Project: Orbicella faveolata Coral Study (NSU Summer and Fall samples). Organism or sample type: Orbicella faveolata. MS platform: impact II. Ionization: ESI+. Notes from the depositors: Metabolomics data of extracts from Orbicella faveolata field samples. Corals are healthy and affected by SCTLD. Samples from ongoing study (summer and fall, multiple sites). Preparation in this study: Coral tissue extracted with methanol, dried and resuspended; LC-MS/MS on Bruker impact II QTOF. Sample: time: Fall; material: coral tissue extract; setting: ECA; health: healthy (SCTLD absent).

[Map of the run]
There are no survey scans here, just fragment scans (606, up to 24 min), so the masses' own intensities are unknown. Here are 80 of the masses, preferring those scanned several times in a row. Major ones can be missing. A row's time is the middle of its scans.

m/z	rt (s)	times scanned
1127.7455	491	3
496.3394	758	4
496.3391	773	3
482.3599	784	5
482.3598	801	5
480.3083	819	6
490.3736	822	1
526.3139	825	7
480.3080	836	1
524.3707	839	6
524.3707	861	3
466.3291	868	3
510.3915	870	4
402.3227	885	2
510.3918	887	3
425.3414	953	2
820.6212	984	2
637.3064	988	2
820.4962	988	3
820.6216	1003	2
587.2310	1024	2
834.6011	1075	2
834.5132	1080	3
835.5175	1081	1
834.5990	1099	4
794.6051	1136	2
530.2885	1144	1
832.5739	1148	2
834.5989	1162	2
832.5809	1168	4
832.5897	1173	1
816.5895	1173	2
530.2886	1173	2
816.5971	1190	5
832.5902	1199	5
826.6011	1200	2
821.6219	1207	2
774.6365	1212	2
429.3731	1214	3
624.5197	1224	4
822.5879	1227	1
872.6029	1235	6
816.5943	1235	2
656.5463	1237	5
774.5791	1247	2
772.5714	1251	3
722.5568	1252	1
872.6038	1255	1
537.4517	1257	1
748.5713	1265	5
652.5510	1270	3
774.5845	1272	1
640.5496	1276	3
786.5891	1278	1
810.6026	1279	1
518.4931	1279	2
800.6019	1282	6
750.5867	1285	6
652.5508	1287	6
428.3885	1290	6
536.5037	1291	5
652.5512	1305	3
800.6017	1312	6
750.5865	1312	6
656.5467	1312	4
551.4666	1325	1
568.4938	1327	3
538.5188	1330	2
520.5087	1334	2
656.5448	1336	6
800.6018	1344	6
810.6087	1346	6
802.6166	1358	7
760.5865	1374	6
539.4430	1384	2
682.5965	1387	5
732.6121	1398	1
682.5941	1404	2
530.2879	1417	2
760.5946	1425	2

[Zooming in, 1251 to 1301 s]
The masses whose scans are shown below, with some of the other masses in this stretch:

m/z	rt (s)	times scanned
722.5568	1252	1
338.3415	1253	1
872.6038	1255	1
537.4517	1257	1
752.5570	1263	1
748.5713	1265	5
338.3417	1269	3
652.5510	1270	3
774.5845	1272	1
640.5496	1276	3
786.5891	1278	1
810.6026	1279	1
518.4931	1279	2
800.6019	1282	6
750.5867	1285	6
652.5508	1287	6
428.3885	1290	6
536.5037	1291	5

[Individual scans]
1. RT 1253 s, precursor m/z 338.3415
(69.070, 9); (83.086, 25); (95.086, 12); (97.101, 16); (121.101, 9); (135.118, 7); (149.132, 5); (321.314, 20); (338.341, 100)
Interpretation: [M+H]+ of C22H43NO. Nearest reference: FA 22:1 amide; the fit is partial. Belongs to fatty acid amide.
Peaks:
69.070 C5H9+
83.086 C6H11+
95.086 C7H11+
97.101 C7H13+
121.101 C9H13+
135.118 C10H15+
149.132 C11H17+
321.314 C22H41O+ loss of NH3
338.341 precursor

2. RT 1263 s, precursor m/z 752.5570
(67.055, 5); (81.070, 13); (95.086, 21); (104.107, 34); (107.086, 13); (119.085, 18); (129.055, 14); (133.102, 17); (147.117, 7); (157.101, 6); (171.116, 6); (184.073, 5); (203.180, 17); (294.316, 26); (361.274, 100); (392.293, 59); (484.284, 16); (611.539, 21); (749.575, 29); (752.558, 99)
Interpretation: Ion formula C43H79NO7P+; adduct and structure open. (p = 1.00). Likely class: Glycerophospholipids.
Peaks:
67.055 C5H7+
81.070 C6H9+
95.086 C7H11+
104.107 C5H14NO+
107.086 C8H11+
119.085 C9H11+
129.055 C6H9O3+
147.117 C11H15+
157.101 C12H13+
171.116 C13H15+
203.180 C15H23+
294.316 C20H40N+
361.274 C23H37O3+
484.284 C25H43NO6P+
611.539 C41H71O3+
752.558 precursor

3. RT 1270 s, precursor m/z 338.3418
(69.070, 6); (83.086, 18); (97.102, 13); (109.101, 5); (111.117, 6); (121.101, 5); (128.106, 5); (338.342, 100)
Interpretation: Ion C22H44NO+, likely [M+H]+ of C22H43NO; structure open. (p = 0.90).
Peaks:
69.070 C5H9+
83.086 C6H11+
97.102 C7H13+
109.101 C8H13+
111.117 C8H15+
121.101 C9H13+
128.106 C7H14NO+
338.342 precursor

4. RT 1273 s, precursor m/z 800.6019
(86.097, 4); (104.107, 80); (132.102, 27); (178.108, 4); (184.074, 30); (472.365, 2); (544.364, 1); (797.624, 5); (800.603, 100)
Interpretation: C48H81NO8, [M+H]+: DGCC 38:6 or an isomer (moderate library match). Only the total of carbons and double bonds is known. (DGCC betaine lipid).
Peaks:
104.107 C5H14NO+
132.102 C6H14NO2+
178.108 C7H16NO4+
472.365 C26H50NO6+
800.603 precursor

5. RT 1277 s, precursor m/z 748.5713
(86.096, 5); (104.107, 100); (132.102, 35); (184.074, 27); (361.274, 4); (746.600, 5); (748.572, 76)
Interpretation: Tentative composition C44H78NO8+.
Peaks:
86.096 C5H12N+
104.107 C5H14NO+
132.102 C6H14NO2+
748.572 precursor

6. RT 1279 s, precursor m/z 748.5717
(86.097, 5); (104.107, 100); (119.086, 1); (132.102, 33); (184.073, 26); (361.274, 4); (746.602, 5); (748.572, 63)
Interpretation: Tentative composition C44H78NO8+.
Peaks:
86.097 C5H12N+
104.107 C5H14NO+
132.102 C6H14NO2+
748.572 precursor

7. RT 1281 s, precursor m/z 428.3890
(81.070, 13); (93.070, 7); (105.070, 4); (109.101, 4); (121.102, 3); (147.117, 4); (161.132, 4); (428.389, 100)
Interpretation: Tentative composition C29H50NO+. (p = 0.78).
Peaks:
81.070 C6H9+
93.070 C7H9+
105.070 C8H9+
109.101 C8H13+
121.102 C9H13+
147.117 C11H15+
161.132 C12H17+
428.389 precursor

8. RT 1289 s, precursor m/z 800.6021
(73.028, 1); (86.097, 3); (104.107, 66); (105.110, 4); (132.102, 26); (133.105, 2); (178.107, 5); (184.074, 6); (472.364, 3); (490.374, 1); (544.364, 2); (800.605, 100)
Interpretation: Tentative composition C48H82NO8+.
Peaks:
86.097 C5H12N+
104.107 C5H14NO+
132.102 C6H14NO2+
178.107 C7H16NO4+
472.364 C26H50NO6+
800.605 precursor

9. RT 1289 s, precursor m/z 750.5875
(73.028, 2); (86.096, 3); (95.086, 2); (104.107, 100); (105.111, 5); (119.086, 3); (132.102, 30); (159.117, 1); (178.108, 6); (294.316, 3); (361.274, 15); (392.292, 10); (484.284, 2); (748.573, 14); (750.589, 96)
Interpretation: Ion C44H80NO8+, likely [M+H]+ of C44H79NO8; structure open. (p = 0.85). Likely class: Glycerolipids.
Peaks:
104.107 C5H14NO+
132.102 C6H14NO2+
178.108 C7H16NO4+
361.274 C23H37O3+
392.292 C27H38NO+
750.589 precursor

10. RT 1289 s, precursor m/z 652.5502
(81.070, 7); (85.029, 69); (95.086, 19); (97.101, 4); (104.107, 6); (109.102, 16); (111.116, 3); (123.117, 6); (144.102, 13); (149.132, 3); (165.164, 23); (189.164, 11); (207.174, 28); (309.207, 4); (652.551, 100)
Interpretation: Ion C39H74NO6+, likely [M]+ of C39H74NO6; structure open. This scan alone may not settle the call. (p = 0.73).
Peaks:
81.070 C6H9+
85.029 C4H5O2+
95.086 C7H11+
97.101 C7H13+
104.107 C5H14NO+
109.102 C8H13+
123.117 C9H15+
144.102 C7H14NO2+
149.132 C11H17+
165.164 C12H21+
189.164 C14H21+
207.174 C14H23O+
309.207 C18H29O4+
652.551 precursor

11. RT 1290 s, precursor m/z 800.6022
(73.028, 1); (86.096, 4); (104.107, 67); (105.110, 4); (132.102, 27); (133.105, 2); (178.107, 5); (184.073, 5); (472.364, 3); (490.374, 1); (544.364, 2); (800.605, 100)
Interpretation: Tentative composition C48H82NO8+.
Peaks:
86.096 C5H12N+
104.107 C5H14NO+
132.102 C6H14NO2+
178.107 C7H16NO4+
472.364 C26H50NO6+
800.605 precursor

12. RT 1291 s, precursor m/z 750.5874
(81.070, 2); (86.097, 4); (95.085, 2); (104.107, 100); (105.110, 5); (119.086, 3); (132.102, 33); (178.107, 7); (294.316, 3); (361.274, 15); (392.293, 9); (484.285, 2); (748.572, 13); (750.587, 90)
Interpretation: Ion C44H80NO8+, likely [M+H]+ of C44H79NO8; structure open. (p = 0.85). Likely class: Glycerolipids.
Peaks:
104.107 C5H14NO+
132.102 C6H14NO2+
178.107 C7H16NO4+
361.274 C23H37O3+
392.293 C27H38NO+
750.587 precursor

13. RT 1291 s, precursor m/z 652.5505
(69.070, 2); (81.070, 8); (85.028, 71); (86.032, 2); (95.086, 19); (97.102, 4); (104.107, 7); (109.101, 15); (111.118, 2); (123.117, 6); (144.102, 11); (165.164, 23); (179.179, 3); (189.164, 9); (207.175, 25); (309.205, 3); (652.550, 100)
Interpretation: Tentative composition C39H74NO6+. This scan alone may not settle the call. (p = 0.51).
Peaks:
81.070 C6H9+
85.028 C4H5O2+
95.086 C7H11+
97.102 C7H13+
104.107 C5H14NO+
109.101 C8H13+
123.117 C9H15+
144.102 C7H14NO2+
165.164 C12H21+
189.164 C14H21+
207.175 C14H23O+
309.205 C18H29O4+
652.550 precursor

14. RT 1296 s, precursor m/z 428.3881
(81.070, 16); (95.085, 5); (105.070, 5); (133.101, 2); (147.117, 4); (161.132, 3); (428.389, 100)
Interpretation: Ion formula C29H50NO+; adduct and structure open. This scan alone may not settle the call. (p = 0.97).
Peaks:
81.070 C6H9+
95.085 C7H11+
105.070 C8H9+
133.101 C10H13+
147.117 C11H15+
161.132 C12H17+
428.389 precursor

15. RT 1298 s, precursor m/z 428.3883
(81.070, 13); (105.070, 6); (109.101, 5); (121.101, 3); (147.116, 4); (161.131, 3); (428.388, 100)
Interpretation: Tentative composition C29H50NO+. (p = 0.78).
Peaks:
81.070 C6H9+
105.070 C8H9+
109.101 C8H13+
121.101 C9H13+
147.116 C11H15+
161.131 C12H17+
428.388 precursor

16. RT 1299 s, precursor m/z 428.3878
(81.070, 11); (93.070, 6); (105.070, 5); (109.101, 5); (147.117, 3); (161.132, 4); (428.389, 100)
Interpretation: Tentative composition C29H50NO+. (p = 0.78).
Peaks:
81.070 C6H9+
93.070 C7H9+
105.070 C8H9+
109.101 C8H13+
147.117 C11H15+
161.132 C12H17+
428.389 precursor

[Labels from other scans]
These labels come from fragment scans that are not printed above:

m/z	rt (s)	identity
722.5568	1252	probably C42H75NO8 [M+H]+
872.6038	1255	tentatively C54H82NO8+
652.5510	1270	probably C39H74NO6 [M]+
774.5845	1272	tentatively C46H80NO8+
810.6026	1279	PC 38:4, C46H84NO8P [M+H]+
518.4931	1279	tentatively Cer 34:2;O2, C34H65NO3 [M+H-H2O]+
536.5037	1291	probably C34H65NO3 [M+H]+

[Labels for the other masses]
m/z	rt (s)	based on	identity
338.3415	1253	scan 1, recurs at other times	tentatively FA 22:1 amide or an isomer, C22H43NO [M+H]+, usually a lab contaminant (perhaps background, or a peak's tail)
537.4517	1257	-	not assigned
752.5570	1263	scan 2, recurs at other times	C43H79NO7P+ (perhaps background, or a peak's tail)
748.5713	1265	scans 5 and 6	tentatively C44H78NO8+
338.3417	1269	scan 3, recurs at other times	probably C22H43NO [M+H]+ (perhaps background, or a peak's tail)
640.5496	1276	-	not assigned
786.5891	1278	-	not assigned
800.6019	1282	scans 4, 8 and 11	tentatively DGCC 38:6 or an isomer, C48H81NO8 [M+H]+
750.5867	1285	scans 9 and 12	probably C44H79NO8 [M+H]+
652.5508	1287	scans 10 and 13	probably C39H74NO6 [M]+
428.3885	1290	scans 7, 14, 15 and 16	tentatively C29H50NO+